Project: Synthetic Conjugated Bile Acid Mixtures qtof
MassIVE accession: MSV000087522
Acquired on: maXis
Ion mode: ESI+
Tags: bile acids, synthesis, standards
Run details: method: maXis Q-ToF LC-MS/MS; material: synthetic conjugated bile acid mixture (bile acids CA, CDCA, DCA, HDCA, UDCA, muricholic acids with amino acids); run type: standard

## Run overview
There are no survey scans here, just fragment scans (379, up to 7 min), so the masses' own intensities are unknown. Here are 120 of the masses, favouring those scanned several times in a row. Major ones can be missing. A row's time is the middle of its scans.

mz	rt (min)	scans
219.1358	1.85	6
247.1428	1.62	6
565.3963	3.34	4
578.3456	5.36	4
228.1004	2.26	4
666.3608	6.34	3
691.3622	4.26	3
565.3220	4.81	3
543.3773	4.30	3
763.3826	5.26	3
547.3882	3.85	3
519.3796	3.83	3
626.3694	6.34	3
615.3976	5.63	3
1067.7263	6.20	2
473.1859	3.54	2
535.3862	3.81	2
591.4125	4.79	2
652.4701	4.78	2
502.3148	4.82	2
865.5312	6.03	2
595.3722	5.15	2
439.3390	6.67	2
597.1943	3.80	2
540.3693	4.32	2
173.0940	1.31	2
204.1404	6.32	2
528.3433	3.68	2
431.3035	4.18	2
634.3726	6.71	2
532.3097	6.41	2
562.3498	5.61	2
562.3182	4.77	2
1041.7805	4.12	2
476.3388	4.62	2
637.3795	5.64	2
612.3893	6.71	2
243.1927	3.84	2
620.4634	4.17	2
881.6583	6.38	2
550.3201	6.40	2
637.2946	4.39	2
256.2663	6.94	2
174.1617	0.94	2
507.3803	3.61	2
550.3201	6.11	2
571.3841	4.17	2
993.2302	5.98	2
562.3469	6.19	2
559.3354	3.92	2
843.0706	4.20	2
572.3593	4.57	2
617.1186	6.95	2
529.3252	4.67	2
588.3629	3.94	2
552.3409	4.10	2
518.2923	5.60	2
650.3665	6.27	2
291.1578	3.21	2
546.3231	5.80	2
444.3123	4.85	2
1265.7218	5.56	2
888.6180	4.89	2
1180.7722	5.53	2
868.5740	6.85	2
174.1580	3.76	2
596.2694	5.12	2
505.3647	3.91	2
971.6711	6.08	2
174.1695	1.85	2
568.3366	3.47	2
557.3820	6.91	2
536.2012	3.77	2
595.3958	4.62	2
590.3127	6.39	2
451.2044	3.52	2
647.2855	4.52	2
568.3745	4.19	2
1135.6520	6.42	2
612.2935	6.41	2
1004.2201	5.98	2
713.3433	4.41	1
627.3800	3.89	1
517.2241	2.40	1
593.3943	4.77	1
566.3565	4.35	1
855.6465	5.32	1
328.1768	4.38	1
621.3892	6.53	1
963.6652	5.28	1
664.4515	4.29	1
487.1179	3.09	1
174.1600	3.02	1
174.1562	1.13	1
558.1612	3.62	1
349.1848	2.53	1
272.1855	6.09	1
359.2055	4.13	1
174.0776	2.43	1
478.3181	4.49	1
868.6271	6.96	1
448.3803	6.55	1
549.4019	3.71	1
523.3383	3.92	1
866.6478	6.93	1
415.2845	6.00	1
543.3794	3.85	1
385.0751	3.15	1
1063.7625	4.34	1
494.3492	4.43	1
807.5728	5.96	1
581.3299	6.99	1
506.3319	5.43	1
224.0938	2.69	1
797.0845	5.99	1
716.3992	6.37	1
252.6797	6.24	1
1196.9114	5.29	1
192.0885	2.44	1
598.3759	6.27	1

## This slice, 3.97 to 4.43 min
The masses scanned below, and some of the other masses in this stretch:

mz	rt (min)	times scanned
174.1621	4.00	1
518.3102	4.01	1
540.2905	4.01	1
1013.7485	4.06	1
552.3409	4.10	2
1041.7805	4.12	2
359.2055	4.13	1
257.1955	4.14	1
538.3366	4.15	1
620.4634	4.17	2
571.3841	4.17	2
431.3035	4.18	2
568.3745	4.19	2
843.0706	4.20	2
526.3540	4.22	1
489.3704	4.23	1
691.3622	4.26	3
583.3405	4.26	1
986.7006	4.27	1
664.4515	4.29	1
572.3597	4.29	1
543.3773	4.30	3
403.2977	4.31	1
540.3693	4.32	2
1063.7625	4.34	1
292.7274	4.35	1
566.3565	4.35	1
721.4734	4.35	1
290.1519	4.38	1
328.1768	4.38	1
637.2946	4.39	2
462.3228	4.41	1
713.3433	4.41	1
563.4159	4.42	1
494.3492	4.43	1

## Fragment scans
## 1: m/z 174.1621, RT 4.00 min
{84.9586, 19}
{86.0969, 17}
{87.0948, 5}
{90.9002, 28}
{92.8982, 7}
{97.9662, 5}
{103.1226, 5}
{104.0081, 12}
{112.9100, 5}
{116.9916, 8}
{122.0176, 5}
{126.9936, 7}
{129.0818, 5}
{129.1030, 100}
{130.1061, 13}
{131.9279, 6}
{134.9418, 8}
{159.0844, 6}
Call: Composition C8H20N3O+; not identified further. A better scan would help confirm this. (p = 0.94).
Annotated peaks: m/z 129.1030 C6H13N2O+ (loss of C2H7N); m/z 103.1226 C5H15N2+ (loss of C3H5NO); m/z 86.0969 C5H12N+ (loss of C3H8N2O)
Candidates for C8H19N3O [M+H]+, with the chance of each: 1-[3-(dimethylamino)propyl]-3-ethylurea, CCNC(=O)NCCCN(C)C 16%; not listed 84%

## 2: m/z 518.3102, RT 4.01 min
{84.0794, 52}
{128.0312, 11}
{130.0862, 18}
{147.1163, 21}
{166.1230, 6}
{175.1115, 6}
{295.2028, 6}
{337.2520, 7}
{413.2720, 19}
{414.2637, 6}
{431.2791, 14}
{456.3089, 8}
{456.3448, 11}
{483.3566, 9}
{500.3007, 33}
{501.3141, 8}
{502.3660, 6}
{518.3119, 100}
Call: Best ion formula, uncertain: C27H45NNaO7+. (p = 0.52).
Annotated peaks: m/z 518.3119 precursor; m/z 500.3007 C27H43NNaO6+ (loss of H2O); m/z 456.3089 C26H43NNaO4+ (loss of CH2O3); m/z 295.2028 C19H28NaO+; m/z 130.0862 C6H12NO2+; m/z 128.0312 C3H7NNaO3+; m/z 84.0794 C5H10N+

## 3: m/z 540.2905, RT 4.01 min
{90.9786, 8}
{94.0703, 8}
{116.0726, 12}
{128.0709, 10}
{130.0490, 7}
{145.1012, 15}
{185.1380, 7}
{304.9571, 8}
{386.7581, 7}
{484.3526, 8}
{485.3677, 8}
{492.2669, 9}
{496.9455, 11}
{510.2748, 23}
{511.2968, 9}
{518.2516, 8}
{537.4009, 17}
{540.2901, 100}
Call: Low-mass fragments fit 116.0726 C5H10NO2+. No formula scored well. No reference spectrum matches.

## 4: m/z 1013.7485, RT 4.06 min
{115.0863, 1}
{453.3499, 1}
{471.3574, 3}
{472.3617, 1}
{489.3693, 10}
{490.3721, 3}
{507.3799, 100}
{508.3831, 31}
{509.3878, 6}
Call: Best ion formula, uncertain: C58H101N4O10+. Another ion of the same compound would help confirm this. (p = 0.61)

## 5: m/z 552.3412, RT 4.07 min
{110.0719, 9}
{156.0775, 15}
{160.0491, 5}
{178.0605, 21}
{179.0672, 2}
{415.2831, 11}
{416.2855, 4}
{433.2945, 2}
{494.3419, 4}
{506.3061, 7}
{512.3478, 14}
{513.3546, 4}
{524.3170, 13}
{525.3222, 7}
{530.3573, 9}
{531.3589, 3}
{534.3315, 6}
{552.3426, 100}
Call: His-CDCA, C30H47N3O5, [M+Na]+, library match (level 2). SMILES CC(CCC(=O)NC(Cc1c[nH]cn1)C(=O)O)C1CCC2C3C(O)CC4CC(O)CCC4(C)C3CCC12C.
Annotated peaks: m/z 552.3426 precursor; m/z 534.3315 C30H45N3NaO4+ (loss of H2O); m/z 524.3170 C28H43N3NaO5+ (loss of C2H4); m/z 506.3061 C28H41N3NaO4+ (loss of C2H6O); m/z 160.0491 C6H7N3NaO+; m/z 110.0719 C5H8N3+ histidine immonium

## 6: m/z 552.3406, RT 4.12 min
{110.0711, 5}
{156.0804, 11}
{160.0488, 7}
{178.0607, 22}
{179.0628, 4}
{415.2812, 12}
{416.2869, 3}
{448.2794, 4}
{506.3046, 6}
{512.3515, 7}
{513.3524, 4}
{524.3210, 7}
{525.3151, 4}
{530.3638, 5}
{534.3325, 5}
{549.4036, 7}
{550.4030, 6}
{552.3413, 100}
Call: Tentative: His-CDCA (C30H47N3O5, [M+Na]+), CC(CCC(=O)NC(Cc1c[nH]cn1)C(=O)O)C1CCC2C3C(O)CC4CC(O)CCC4(C)C3CCC12C, or a close isomer. The isomer His-HDCA (CC(CCC(=O)NC(Cc1c[nH]cn1)C(=O)O)C1CCC2C3CC(O)C4CC(O)CCC4(C)C3CCC12C) fits about as well.
Annotated peaks: m/z 552.3413 precursor; m/z 534.3325 C30H45N3NaO4+ (loss of H2O); m/z 506.3046 C28H41N3NaO4+ (loss of C2H6O); m/z 160.0488 C6H7N3NaO+

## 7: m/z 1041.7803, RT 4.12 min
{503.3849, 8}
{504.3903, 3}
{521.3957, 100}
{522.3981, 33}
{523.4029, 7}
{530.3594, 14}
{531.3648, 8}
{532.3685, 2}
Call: Composition C60H105N4O10+; not identified further. Another ion of the same compound would help confirm this. Much of the strong signal is not assigned to this ion.

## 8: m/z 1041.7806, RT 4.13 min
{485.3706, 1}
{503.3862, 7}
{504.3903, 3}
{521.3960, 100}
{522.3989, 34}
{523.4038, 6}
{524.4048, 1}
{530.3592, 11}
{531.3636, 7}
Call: Composition C60H105N4O10+; not identified further. Another ion of the same compound would help confirm this. Much of the strong signal is not assigned to this ion.

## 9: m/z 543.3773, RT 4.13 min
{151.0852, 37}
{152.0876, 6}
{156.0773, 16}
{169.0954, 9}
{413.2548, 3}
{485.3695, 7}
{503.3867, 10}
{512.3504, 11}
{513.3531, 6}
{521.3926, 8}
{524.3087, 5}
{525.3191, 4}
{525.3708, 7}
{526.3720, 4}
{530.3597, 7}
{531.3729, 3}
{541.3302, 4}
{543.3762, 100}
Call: Best ion formula, uncertain: C30H52N2NaO5+. (p = 0.52).
Annotated peaks: m/z 543.3762 precursor; m/z 525.3708 C30H50N2NaO4+ (loss of H2O); m/z 485.3695 C28H50N2NaO3+ (loss of C2H2O2); m/z 169.0954 C6H14N2NaO2+; m/z 151.0852 C6H12N2NaO+

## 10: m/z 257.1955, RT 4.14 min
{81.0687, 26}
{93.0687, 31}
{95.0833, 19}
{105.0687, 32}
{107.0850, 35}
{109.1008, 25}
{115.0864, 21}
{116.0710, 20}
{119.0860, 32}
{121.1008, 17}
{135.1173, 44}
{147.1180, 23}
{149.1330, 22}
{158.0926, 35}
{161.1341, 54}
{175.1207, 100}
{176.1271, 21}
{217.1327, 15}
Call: Low-mass fragments fit 116.0710 C5H10NO2+, 115.0864 C5H11N2O+. No formula scored well. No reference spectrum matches.

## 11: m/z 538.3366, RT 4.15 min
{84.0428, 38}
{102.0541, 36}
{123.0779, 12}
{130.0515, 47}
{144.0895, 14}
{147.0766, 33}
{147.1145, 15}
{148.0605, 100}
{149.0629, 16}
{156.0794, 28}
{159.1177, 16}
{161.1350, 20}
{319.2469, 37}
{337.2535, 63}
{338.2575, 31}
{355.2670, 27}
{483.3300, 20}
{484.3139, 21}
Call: Composition C29H48NO8+; not identified further. (p = 0.95). Class: Steroids and steroid derivatives.
Annotated peaks: m/z 484.3139 C29H42NO5+ (loss of 3 H2O); m/z 483.3300 C27H47O7+ (loss of C2HNO); m/z 355.2670 C24H35O2+ (loss of C5H13NO6); m/z 319.2469 C17H35O5+; m/z 161.1350 C12H17+; m/z 159.1177 C12H15+; m/z 148.0605 C5H10NO4+; m/z 130.0515 C5H8NO3+; m/z 102.0541 C4H8NO2+

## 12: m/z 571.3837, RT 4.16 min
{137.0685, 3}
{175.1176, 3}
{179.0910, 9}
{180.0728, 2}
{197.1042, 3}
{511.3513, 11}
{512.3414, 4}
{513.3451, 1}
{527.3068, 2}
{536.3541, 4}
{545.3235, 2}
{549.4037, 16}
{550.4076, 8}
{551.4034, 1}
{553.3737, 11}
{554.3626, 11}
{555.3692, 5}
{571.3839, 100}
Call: Composition C30H52N4NaO5+; not identified further. (p = 0.99).
Annotated peaks: m/z 571.3839 precursor; m/z 554.3626 C30H49N3NaO5+ (loss of NH3); m/z 553.3737 C30H50N4NaO4+ (loss of H2O); m/z 512.3414 C29H47NNaO5+ (loss of CH5N3); m/z 511.3513 C29H48N2NaO4+ (loss of CH4N2O)

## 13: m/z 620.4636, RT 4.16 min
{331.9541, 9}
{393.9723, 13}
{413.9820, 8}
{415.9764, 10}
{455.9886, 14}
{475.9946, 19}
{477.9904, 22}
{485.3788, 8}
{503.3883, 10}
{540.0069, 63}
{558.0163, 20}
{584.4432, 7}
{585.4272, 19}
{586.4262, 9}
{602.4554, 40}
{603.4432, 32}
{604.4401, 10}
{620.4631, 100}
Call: Ion C35H62N3O6+, likely [M+H]+ of C35H61N3O6; structure open.

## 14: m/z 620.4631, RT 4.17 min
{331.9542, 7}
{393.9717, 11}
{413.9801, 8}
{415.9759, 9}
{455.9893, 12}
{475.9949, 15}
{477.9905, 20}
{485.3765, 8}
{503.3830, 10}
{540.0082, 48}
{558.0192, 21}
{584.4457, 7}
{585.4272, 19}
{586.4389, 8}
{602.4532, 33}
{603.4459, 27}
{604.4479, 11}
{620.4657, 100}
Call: Ion C35H62N3O6+, likely [M+H]+ of C35H61N3O6; structure open.

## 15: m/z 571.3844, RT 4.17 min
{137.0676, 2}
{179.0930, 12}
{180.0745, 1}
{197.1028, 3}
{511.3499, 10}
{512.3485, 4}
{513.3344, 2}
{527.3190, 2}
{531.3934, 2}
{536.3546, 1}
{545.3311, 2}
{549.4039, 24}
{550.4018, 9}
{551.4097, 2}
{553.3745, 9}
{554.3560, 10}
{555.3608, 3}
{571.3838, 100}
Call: Composition C30H52N4NaO5+; not identified further. (p = 0.99). Class: Steroids and steroid derivatives.
Annotated peaks: m/z 571.3838 precursor; m/z 554.3560 C30H49N3NaO5+ (loss of NH3); m/z 553.3745 C30H50N4NaO4+ (loss of H2O); m/z 527.3190 C27H44N4NaO5+ (loss of C3H8); m/z 513.3344 C28H46N2NaO5+ (loss of C2H6N2); m/z 511.3499 C29H48N2NaO4+ (loss of CH4N2O); m/z 180.0745 C6H11N3NaO2+

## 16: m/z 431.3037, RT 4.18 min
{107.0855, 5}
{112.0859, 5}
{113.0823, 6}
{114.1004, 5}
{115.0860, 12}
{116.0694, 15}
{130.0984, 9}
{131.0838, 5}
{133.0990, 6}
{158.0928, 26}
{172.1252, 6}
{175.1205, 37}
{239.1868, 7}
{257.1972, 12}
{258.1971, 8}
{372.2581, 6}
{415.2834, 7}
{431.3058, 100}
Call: Low-mass fragments fit 116.0694 C5H10NO2+, 115.0860 C5H11N2O+. No formula scored well. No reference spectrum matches. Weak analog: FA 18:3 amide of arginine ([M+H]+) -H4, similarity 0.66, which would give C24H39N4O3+.

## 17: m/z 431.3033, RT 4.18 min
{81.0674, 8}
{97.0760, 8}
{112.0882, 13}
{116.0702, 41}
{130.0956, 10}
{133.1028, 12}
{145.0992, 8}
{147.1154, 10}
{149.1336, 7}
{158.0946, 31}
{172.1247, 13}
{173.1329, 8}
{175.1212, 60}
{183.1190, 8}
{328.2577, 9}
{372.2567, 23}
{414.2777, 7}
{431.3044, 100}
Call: Mass differences fit NH3 to 414.2777. Low-mass fragments fit 116.0702 C5H10NO2+. Tentative formulas, best first: C24H39N4O3+, score 0.30. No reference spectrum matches. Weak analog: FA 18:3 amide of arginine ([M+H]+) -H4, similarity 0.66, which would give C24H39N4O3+.

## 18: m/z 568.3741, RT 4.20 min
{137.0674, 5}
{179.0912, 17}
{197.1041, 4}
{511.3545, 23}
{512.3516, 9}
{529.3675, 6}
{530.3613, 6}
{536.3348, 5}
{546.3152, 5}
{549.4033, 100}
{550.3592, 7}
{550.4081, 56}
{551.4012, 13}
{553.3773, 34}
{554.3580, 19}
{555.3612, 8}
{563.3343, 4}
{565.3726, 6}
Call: Best ion formula, uncertain: C31H51N3NaO5+. Another ion of the same compound would help confirm this. Much of the strong signal is not assigned to this ion.

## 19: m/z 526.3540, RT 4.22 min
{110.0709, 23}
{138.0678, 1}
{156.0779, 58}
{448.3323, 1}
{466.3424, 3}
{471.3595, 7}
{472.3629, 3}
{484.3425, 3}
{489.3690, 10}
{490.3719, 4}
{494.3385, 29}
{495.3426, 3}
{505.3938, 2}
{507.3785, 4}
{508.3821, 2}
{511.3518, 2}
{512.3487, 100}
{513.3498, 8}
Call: Best ion formula, uncertain: C30H49NNaO5+. Another ion of the same compound would help confirm this.

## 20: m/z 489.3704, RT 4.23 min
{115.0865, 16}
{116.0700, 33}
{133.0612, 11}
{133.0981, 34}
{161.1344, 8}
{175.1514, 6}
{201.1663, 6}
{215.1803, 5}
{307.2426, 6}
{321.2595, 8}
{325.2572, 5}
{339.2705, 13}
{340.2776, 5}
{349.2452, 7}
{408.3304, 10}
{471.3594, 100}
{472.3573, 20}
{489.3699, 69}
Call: Composition C29H49N2O4+; not identified further. (p = 0.99). Class: Steroids and steroid derivatives.
Annotated peaks: m/z 489.3699 precursor; m/z 471.3594 C29H47N2O3+ (loss of H2O); m/z 408.3304 C28H42NO+; m/z 339.2705 C24H35O+ (loss of C5H14N2O3); m/z 325.2572 C23H33O+ (loss of C6H16N2O3); m/z 307.2426 C18H31N2O2+ (loss of C11H18O2); m/z 215.1803 C16H23+; m/z 201.1663 C15H21+; m/z 161.1344 C12H17+; m/z 133.0981 C5H13N2O2+; m/z 133.0612 C4H9N2O3+; m/z 116.0700 C5H10NO2+; m/z 115.0865 C5H11N2O+

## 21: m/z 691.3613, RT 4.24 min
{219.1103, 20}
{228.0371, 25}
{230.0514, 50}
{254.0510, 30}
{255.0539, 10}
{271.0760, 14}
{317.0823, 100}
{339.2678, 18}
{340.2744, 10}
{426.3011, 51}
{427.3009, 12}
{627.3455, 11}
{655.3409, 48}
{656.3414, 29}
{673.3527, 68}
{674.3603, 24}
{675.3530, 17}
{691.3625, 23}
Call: Mass differences fit H2O to 673.3527, 2 H2O to 655.3409, CH2O2 + H2O to 627.3455. Tentative formulas, best first: C39H51N2O9+, score 0.18. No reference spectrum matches.

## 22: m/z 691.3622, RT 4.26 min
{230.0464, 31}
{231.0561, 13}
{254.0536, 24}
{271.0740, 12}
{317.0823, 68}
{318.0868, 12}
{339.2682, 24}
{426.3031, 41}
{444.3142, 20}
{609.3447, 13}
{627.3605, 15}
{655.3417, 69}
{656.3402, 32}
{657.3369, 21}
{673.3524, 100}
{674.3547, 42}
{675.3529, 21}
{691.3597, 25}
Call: Mass differences fit H2O to 673.3524, 2 H2O to 655.3417. No formula scored well. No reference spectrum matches.

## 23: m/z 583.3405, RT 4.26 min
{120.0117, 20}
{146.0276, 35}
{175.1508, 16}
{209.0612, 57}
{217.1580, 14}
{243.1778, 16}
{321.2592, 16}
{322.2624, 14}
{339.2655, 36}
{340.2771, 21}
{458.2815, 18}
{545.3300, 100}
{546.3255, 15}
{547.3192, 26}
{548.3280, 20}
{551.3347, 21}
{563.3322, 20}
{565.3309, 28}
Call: Mass differences fit H2O to 565.3309, HF to 563.3322, 2 H2O to 547.3192. No formula scored well. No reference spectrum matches.

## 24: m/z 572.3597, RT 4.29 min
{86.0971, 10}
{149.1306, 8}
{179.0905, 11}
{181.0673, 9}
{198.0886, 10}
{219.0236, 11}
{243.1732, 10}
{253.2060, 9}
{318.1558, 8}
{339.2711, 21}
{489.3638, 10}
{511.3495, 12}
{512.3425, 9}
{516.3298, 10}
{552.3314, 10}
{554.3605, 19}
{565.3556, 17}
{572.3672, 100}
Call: Likely Tyr-CA, CC(CCC(=O)NC(Cc1ccc(O)cc1)C(=O)O)C1CCC2C3C(O)CC4CC(O)CCC4(C)C3CC(O)C12C or a close isomer (C33H49NO7, [M+H]+). A better scan would help confirm this. (p = 0.77).
Annotated peaks: m/z 516.3298 C30H46NO6+ (loss of C3H4O); m/z 512.3425 C31H46NO5+ (loss of C2H4O2); m/z 511.3495 C32H47O5+ (loss of CH3NO2); m/z 489.3638 C30H49O5+ (loss of C3HNO2); m/z 339.2711 C24H35O+; m/z 318.1558 C14H24NO7+; m/z 243.1732 C17H23O+; m/z 181.0673 C13H9O+; m/z 179.0905 C7H15O5+; m/z 86.0971 C5H12N+
Candidates for C33H49NO7 [M+H]+, with the chance of each: Tyr-CA, CC(CCC(=O)NC(Cc1ccc(O)cc1)C(=O)O)C1CCC2C3C(O)CC4CC(O)CCC4(C)C3CC(O)C12C 30%; not listed 70%

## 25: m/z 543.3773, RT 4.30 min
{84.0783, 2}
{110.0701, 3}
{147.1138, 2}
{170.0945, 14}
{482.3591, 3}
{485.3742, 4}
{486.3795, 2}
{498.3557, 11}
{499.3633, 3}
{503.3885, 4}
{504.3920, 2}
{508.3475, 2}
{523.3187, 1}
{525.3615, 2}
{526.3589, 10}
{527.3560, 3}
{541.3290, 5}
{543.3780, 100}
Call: [M+Na]+ of Lys-CDCA (C30H52N2O5); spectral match. CC(CCC(=O)NC(CCCCN)C(=O)O)C1CCC2C3C(O)CC4CC(O)CCC4(C)C3CCC12C.
Annotated peaks: m/z 543.3780 precursor; m/z 526.3589 C30H49NNaO5+ (loss of NH3); m/z 498.3557 C29H49NNaO4+ (loss of CH3NO); m/z 482.3591 C29H49NNaO3+ (loss of CH3NO2); m/z 170.0945 C10H13NNa+

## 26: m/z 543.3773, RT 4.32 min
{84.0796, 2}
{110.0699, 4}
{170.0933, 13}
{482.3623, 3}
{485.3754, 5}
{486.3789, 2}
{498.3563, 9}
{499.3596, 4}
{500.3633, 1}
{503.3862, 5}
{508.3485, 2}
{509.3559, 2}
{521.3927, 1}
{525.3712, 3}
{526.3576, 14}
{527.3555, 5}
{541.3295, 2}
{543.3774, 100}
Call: Putatively Lys-CDCA (C30H52N2O5, [M+Na]+): CC(CCC(=O)NC(CCCCN)C(=O)O)C1CCC2C3C(O)CC4CC(O)CCC4(C)C3CCC12C.
Annotated peaks: m/z 543.3774 precursor; m/z 526.3576 C30H49NNaO5+ (loss of NH3); m/z 525.3712 C30H50N2NaO4+ (loss of H2O); m/z 498.3563 C29H49NNaO4+ (loss of CH3NO); m/z 482.3623 C29H49NNaO3+ (loss of CH3NO2); m/z 170.0933 C10H13NNa+; m/z 84.0796 C5H10N+

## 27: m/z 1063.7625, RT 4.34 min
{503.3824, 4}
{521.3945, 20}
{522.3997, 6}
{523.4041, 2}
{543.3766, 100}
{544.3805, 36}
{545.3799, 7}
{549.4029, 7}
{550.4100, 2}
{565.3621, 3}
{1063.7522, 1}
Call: Elutes with scan 25, and the two masses fit one molecule, C30H52N2O5, as [M+Na]+ there and [2M+Na]+ here. That would make the ion C60H104N4NaO10+.

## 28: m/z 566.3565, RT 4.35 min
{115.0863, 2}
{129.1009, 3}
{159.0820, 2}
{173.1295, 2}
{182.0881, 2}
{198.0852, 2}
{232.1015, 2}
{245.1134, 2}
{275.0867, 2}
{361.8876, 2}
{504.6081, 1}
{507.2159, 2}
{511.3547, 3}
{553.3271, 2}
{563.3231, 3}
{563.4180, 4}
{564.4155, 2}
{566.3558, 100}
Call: Best ion formula, uncertain: C31H49N3NaO5+. Another ion of the same compound would help confirm this.

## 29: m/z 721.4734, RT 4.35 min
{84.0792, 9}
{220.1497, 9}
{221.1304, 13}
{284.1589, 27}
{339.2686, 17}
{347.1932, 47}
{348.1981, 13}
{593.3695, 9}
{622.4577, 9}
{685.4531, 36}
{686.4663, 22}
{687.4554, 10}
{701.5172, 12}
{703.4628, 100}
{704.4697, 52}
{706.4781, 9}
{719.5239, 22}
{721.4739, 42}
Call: Mass differences fit H2O to 703.4628, 2 H2O to 685.4531. Tentative formulas, best first: C38H65N4O9+, score 0.18; C36H70N2O10P+, score 0.10. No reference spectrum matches.

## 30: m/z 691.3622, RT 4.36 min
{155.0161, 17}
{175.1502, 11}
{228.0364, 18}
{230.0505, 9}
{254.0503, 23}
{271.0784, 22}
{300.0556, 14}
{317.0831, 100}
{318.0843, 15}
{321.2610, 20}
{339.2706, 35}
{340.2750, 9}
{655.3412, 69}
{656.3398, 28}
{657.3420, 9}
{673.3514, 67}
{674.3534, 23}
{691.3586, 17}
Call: Mass differences fit H2O to 673.3514, 2 H2O to 655.3412. No formula scored well. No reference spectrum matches.

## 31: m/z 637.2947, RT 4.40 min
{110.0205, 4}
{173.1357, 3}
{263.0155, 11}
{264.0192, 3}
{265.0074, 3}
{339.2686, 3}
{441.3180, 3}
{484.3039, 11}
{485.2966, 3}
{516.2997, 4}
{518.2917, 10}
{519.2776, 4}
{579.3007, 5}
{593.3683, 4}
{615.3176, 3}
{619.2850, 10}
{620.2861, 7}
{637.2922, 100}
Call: Mass differences fit H2O to 619.2850. Tentative formulas, best first: C35H42FN2O8+, score 0.64; C38H41N2O7+, score 0.17. If right, neutral C35H41FN2O8, [M+H]+. Under C35H42FN2O8+: assigned ions: 619.2850 C35H40FN2O7+, 173.1357 C10H18FO+. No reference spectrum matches.

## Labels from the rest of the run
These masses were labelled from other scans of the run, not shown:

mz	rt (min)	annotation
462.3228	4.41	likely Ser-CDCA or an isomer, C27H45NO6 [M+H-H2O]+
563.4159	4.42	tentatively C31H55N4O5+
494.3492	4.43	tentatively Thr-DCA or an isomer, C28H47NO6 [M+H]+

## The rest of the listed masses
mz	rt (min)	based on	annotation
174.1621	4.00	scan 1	probably C8H20N3O+
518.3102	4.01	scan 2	tentatively C27H45NNaO7+
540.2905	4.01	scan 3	unknown
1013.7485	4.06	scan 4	tentatively C58H101N4O10+
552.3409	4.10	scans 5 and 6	putatively His-CDCA, C30H47N3O5 [M+Na]+
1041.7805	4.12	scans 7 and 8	probably C60H105N4O10+ (the spectrum may be mixed)
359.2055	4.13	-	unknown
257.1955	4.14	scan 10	unknown
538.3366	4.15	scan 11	C29H48NO8+
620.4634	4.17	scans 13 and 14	probably C35H61N3O6 [M+H]+
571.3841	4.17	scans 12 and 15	C30H52N4NaO5+
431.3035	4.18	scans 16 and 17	unknown
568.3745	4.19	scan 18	tentatively C31H51N3NaO5+ (the spectrum may be mixed)
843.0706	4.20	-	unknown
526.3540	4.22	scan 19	tentatively C30H49NNaO5+
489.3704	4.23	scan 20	C29H49N2O4+
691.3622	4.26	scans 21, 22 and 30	unknown
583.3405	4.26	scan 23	unknown
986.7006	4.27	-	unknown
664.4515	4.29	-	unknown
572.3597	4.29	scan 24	likely Tyr-CA or an isomer, C33H49NO7 [M+H]+
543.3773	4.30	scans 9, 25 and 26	putatively Lys-CDCA, C30H52N2O5 [M+Na]+
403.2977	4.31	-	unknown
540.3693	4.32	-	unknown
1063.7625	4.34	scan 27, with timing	probably [2M+Na]+ of the molecule that gives 543.3773 (putatively Lys-CDCA)
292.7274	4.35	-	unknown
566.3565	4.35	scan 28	tentatively C31H49N3NaO5+
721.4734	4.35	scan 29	unknown
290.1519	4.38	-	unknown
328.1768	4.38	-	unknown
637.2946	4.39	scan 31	unknown
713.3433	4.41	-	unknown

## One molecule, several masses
- At 4.30 min, 2 masses probably come from one molecule, putatively Lys-CDCA (C30H52N2O5): 543.3773 [M+Na]+ and 1063.7625 [2M+Na]+.